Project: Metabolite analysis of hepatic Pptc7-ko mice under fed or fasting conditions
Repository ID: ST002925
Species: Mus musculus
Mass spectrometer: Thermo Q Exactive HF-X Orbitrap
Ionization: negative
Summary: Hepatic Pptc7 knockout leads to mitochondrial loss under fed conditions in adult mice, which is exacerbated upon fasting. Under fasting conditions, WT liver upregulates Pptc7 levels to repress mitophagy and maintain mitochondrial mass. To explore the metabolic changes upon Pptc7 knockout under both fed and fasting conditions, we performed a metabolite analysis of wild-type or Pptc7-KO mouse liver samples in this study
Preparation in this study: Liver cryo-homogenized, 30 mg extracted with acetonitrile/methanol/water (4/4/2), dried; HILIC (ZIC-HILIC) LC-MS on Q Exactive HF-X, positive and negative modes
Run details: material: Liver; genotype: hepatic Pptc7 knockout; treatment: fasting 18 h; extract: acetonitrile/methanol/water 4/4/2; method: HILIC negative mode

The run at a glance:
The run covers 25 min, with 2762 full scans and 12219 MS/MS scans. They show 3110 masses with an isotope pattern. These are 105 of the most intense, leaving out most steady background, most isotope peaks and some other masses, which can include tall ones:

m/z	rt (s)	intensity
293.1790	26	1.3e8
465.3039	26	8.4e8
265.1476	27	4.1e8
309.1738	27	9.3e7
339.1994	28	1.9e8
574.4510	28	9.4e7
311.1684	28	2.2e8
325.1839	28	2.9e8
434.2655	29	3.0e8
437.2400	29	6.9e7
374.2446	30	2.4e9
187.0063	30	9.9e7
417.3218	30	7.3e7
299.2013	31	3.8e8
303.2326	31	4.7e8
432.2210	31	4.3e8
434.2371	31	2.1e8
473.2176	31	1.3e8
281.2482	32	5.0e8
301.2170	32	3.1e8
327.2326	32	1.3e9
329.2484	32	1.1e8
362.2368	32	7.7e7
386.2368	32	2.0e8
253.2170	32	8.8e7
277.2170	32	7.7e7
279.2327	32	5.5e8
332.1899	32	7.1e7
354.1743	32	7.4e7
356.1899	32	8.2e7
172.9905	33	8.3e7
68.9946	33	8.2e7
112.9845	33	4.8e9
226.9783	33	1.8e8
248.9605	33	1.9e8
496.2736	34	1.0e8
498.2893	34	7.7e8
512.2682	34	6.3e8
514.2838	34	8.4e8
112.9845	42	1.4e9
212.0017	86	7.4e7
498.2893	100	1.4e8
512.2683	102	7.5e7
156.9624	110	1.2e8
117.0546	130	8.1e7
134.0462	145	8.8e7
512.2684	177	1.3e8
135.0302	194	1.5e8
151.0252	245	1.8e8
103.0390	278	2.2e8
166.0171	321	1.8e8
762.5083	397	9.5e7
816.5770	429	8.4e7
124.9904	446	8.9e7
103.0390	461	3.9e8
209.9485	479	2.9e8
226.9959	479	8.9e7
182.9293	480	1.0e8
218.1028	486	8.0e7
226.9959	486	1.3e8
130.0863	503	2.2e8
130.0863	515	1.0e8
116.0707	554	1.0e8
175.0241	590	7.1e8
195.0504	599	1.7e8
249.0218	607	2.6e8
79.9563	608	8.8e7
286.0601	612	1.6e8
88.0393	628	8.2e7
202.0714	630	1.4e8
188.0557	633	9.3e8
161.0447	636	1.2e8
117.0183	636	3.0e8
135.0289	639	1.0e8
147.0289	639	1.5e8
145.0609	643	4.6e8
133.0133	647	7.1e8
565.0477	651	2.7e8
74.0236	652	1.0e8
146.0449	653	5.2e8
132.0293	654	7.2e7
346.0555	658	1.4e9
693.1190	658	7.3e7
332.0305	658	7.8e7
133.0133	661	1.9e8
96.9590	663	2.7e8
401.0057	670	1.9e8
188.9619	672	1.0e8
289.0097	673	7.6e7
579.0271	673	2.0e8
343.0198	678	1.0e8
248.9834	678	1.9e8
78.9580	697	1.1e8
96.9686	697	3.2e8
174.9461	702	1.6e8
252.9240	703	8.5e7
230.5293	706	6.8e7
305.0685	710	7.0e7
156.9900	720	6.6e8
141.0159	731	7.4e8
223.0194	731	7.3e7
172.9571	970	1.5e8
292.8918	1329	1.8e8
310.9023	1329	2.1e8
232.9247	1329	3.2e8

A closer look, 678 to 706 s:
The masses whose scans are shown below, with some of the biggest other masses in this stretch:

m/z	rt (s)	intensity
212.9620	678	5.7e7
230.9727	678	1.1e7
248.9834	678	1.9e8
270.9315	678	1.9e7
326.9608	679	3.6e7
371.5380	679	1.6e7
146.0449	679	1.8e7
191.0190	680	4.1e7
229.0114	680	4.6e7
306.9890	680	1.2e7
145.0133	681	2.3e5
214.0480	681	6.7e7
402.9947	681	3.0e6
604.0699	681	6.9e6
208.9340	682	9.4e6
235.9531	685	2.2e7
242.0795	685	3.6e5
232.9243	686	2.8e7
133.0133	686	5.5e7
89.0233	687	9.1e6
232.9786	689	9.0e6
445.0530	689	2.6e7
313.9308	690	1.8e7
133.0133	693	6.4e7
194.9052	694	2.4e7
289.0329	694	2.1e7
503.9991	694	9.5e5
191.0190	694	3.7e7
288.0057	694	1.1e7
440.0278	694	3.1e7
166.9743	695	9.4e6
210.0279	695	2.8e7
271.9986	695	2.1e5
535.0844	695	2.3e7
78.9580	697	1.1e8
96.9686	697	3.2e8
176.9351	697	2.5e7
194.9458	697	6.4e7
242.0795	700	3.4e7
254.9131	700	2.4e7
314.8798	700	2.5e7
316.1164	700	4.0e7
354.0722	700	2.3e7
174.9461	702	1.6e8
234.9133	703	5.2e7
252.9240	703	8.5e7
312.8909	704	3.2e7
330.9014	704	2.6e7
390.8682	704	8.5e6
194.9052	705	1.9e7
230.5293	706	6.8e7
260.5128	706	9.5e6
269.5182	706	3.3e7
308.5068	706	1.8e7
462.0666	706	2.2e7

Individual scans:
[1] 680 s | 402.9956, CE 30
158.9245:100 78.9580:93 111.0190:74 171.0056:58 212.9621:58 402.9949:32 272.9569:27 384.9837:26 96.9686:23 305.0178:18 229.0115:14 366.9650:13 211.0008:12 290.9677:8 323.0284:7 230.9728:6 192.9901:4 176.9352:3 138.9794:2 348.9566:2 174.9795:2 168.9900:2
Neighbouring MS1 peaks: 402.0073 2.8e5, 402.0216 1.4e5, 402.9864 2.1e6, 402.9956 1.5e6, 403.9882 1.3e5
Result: The ion is C9H13N2O12P2-. (p = 1.00) Class: Pyrimidine nucleotides. The spectrum may be mixed.
Fragment ions:
  m/z 78.9580 O3P-
  m/z 96.9686 H2O4P-
  m/z 111.0190 C4H3N2O2-
  m/z 171.0056 C3H8O6P-
  m/z 192.9901 C5H6O6P-
  m/z 211.0008 C5H8O7P-
  m/z 229.0115 C5H10O8P-
  m/z 272.9569 C8H5NO6P2-•
  m/z 384.9837 C9H11N2O11P2- (H2O lost)
  m/z 402.9949 C9H13N2O12P2- precursor

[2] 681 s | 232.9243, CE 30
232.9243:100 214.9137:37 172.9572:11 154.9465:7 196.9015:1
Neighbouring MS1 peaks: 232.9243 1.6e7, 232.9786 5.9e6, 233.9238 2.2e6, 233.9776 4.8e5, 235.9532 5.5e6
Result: Reads as inorganic or metal-containing ion. (p = 0.80)

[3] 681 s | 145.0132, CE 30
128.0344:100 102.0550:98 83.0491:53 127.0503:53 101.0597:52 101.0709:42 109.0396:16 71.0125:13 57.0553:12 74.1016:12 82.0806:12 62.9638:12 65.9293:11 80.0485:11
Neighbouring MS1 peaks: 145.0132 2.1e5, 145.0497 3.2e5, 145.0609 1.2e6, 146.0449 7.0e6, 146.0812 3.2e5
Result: Best ion formula, uncertain: C5H5O5-. A better scan would help confirm this. Much of the strong signal is not assigned to this ion. The spectrum may be mixed.

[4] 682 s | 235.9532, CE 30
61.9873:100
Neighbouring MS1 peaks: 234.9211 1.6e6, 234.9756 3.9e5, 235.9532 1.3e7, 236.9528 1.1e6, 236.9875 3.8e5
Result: Reads as inorganic or metal-containing ion. A better scan would help confirm this. (p = 0.78)

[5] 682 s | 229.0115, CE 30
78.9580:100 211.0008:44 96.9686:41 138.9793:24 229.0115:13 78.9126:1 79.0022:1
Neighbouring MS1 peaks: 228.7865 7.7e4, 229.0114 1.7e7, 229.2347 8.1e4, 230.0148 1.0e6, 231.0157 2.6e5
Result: [M-H]- of C5H11O8P; best candidate, uncertain: Ribose-5-phosphate, O=CC(O)C(O)C(O)COP(=O)(O)O. (p = 0.57).
Fragment ions:
  m/z 78.9580 O3P-
  m/z 96.9686 H2O4P-
  m/z 138.9793 C2H4O5P- (C3H6O3 lost)
  m/z 211.0008 C5H8O7P- (H2O lost)
  m/z 229.0115 C5H10O8P- precursor
Chance of each structure for C5H11O8P [M-H]-:
  Ribose-5-phosphate, O=CC(O)C(O)C(O)COP(=O)(O)O, p=57%
  Ribose 5-phosphate, O=P(O)(O)OCC1OC(O)C(O)C1O, p=8%
  something else, p=35%

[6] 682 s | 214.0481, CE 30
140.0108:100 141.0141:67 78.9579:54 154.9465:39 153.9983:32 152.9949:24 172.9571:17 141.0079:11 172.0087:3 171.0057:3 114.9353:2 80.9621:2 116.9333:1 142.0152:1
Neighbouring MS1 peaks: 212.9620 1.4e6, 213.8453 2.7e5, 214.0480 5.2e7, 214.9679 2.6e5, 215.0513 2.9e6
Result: Best ion formula, uncertain: C5H13NO6P-. (p = 0.89).
Fragment ions:
  m/z 78.9579 O3P-
  m/z 140.0108 C2H7NO4P- (C3H6O2 lost)
  m/z 152.9949 C3H6O5P- (C2H7NO lost)

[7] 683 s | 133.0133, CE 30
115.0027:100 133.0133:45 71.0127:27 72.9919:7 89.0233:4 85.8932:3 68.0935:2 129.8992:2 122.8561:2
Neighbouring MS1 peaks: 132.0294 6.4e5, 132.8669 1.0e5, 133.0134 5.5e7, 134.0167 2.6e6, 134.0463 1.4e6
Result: [M-H]- of C4H6O5; probably Malic acid, O=C(O)CC(O)C(=O)O or a near isomer. (p = 0.82).
Fragment ions:
  m/z 71.0127 C3H3O2- (CH2O3 lost)
  m/z 72.9919 C2HO3- (C2H4O2 lost)
  m/z 115.0027 C4H3O4- (H2O lost)
  m/z 133.0133 C4H5O5- precursor
Chance of each structure for C4H6O5 [M-H]-:
  Malic acid, O=C(O)CC(O)C(=O)O, p=36%
  2,3-dihydroxy-4-oxobutanoic acid, O=CC(O)C(O)C(=O)O, p=9%
  2,4,4-trihydroxybut-3-enoic acid, O=C(O)C(O)C=C(O)O, p=8%
  3,4,4-trihydroxybut-2-enoic acid, O=C(O)C=C(O)C(O)O, p=4%
  something else, p=43%

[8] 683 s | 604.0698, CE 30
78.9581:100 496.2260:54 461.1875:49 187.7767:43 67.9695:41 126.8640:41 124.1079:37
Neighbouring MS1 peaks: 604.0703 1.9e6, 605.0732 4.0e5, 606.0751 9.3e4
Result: Tentatively Guanosine diphosphate mannose, Nc1nc2c(ncn2C2OC(COP(=O)(O)OP(=O)(O)OC3OC(CO)C(O)C(O)C3O)C(O)C2O)c(=O)[nH]1 or a related isomer (C16H25N5O16P2, [M-H]-). Much of the strong signal is not assigned to this ion.

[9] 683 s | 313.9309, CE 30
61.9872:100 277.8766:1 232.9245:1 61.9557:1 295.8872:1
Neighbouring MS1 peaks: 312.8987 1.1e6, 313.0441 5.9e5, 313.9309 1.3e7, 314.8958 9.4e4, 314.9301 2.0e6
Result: Reads as inorganic or metal-containing ion. (p = 0.80)

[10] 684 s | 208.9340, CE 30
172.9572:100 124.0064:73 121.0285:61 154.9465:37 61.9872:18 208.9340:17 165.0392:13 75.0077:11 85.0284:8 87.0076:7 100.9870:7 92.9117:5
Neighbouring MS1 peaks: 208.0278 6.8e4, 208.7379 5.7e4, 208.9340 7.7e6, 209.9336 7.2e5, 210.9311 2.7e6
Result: Reads as metal adduct ion. (p = 0.69)

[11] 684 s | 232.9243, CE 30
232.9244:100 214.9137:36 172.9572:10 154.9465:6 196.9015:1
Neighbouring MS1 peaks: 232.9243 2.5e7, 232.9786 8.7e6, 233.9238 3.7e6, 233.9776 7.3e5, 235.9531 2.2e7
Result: Reads as inorganic or metal-containing ion. (p = 0.80)

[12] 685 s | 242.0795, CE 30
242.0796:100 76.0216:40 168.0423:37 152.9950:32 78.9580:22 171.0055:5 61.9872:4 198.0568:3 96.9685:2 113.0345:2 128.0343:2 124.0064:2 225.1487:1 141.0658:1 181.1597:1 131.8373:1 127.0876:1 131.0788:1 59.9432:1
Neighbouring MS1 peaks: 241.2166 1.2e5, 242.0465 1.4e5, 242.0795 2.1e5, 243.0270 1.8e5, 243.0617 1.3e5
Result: Best ion formula, uncertain: C7H17NO6P-. (p = 0.58).
Fragment ions:
  m/z 78.9580 O3P-
  m/z 96.9685 H2O4P-
  m/z 128.0343 C5H6NO3-
  m/z 152.9950 C3H6O5P- (C4H11NO lost)
  m/z 168.0423 C4H11NO4P- (C3H6O2 lost)
  m/z 171.0055 C3H8O6P- (C4H9N lost)
  m/z 242.0796 C7H17NO6P- precursor

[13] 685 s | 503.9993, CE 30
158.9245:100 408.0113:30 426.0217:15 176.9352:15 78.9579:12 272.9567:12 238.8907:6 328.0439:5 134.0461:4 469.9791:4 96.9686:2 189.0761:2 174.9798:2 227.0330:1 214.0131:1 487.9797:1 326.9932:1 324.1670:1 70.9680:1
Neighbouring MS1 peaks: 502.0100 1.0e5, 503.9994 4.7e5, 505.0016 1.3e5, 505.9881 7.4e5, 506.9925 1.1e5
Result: Reads as inorganic or metal-containing ion. A better scan would help confirm this. (p = 0.78)

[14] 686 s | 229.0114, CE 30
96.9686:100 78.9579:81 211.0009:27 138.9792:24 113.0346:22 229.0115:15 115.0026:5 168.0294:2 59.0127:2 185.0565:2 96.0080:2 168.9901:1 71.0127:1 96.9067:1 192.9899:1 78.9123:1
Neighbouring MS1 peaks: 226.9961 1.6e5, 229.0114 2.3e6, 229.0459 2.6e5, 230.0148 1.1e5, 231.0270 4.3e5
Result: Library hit: Ribose-5-phosphate; C5H11O8P; [M-H]-; O=CC(O)C(O)C(O)COP(=O)(O)O. Ambiguous: O=C(C(O)CO)C(O)COP(=O)(O)O fits too.
Fragment ions:
  m/z 71.0127 C3H3O2-
  m/z 78.9579 O3P-
  m/z 96.9686 H2O4P-
  m/z 138.9792 C2H4O5P- (C3H6O3 lost)
  m/z 168.9901 C3H6O6P- (C2H4O2 lost)
  m/z 192.9899 C5H6O6P- (2 H2O lost)
  m/z 229.0115 C5H10O8P- precursor

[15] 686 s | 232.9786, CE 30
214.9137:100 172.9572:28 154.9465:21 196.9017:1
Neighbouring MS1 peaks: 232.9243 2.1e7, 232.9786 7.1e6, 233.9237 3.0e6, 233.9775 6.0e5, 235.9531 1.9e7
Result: Reads as inorganic or metal-containing ion. (p = 0.80) The spectrum may be mixed.

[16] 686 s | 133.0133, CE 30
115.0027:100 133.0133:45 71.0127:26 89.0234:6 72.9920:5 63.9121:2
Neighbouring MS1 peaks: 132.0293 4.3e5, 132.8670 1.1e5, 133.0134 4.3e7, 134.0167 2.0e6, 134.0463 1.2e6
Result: [M-H]- of C4H6O5; probably Malic acid, O=C(O)CC(O)C(=O)O or a near isomer. (p = 0.82).
Fragment ions:
  m/z 71.0127 C3H3O2- (CH2O3 lost)
  m/z 72.9920 C2HO3- (C2H4O2 lost)
  m/z 89.0234 C3H5O3- (CO2 lost)
  m/z 115.0027 C4H3O4- (H2O lost)
  m/z 133.0133 C4H5O5- precursor
Chance of each structure for C4H6O5 [M-H]-:
  Malic acid, O=C(O)CC(O)C(=O)O, p=36%
  2,3-dihydroxy-4-oxobutanoic acid, O=CC(O)C(O)C(=O)O, p=9%
  2,4,4-trihydroxybut-3-enoic acid, O=C(O)C(O)C=C(O)O, p=8%
  3,4,4-trihydroxybut-2-enoic acid, O=C(O)C=C(O)C(O)O, p=4%
  something else, p=43%

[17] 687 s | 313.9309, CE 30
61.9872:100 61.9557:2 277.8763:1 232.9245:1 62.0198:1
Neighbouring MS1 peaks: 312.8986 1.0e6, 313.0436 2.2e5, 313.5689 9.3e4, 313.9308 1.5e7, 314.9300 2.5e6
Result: Reads as inorganic or metal-containing ion. A better scan would help confirm this. (p = 0.78)

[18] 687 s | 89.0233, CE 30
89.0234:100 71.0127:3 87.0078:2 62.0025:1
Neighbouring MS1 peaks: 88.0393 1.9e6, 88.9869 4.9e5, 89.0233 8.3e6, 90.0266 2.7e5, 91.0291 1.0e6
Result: Likely formula C3H6O3 ([M-H]-, ion C3H5O3-).

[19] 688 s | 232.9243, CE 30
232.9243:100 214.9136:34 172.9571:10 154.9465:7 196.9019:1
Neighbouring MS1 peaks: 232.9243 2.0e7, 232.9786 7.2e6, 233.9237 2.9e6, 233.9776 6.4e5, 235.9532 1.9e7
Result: Reads as inorganic or metal-containing ion. (p = 0.80)

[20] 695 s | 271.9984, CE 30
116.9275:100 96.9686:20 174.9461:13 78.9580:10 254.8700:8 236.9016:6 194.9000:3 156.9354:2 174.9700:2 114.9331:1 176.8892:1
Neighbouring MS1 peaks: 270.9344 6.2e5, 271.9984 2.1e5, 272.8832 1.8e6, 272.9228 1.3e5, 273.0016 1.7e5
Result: Reads as inorganic or metal-containing ion. (p = 0.65) The spectrum may be mixed.

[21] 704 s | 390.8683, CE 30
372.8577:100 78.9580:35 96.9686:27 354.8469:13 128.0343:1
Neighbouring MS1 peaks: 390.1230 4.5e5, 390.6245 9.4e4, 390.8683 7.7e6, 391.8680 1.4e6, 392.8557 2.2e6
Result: Reads as inorganic or metal-containing ion. (p = 0.65)

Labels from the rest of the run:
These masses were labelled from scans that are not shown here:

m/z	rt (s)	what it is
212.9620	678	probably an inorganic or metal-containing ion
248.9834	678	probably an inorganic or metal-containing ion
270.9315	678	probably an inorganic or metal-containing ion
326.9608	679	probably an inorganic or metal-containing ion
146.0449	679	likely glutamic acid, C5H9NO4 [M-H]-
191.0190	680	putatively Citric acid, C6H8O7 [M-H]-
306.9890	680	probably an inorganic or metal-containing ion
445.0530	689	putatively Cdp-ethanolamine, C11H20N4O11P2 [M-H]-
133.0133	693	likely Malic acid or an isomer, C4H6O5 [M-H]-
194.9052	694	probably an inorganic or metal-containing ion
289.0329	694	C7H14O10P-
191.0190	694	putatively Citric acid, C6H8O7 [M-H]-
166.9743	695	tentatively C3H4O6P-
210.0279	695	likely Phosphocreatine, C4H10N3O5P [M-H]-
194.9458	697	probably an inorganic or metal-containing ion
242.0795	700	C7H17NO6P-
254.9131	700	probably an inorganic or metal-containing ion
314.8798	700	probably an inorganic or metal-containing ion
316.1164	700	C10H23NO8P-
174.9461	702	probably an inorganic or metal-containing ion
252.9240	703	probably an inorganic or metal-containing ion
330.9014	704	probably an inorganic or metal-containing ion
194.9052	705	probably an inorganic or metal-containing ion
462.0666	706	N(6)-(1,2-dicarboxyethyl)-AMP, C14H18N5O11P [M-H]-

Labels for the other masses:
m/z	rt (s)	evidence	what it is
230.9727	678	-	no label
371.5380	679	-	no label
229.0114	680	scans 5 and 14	putatively Ribose-5-phosphate or an isomer, C5H11O8P [M-H]-
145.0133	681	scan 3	tentatively C5H5O5- (the spectrum may be mixed)
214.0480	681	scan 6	tentatively C5H13NO6P-
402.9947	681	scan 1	C9H13N2O12P2- (the spectrum may be mixed)
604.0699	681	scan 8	tentatively Guanosine diphosphate mannose or an isomer, C16H25N5O16P2 [M-H]- (the spectrum may be mixed)
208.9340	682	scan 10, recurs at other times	probably a metal adduct ion (perhaps background, or a peak's tail)
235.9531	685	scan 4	probably an inorganic or metal-containing ion
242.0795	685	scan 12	tentatively C7H17NO6P-
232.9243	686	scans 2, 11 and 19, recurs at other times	probably an inorganic or metal-containing ion (perhaps background, or a peak's tail)
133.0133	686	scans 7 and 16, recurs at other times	likely Malic acid or an isomer, C4H6O5 [M-H]- (perhaps background, or a peak's tail)
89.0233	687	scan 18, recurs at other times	probably C3H6O3 [M-H]- (perhaps background, or a peak's tail)
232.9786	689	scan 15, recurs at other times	probably an inorganic or metal-containing ion (perhaps background, or a peak's tail)
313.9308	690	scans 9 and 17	probably an inorganic or metal-containing ion
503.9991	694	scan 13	probably an inorganic or metal-containing ion
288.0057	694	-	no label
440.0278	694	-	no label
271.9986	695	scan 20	probably an inorganic or metal-containing ion
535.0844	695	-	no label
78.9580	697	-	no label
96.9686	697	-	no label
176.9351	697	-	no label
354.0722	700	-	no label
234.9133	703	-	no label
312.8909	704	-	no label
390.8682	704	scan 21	probably an inorganic or metal-containing ion
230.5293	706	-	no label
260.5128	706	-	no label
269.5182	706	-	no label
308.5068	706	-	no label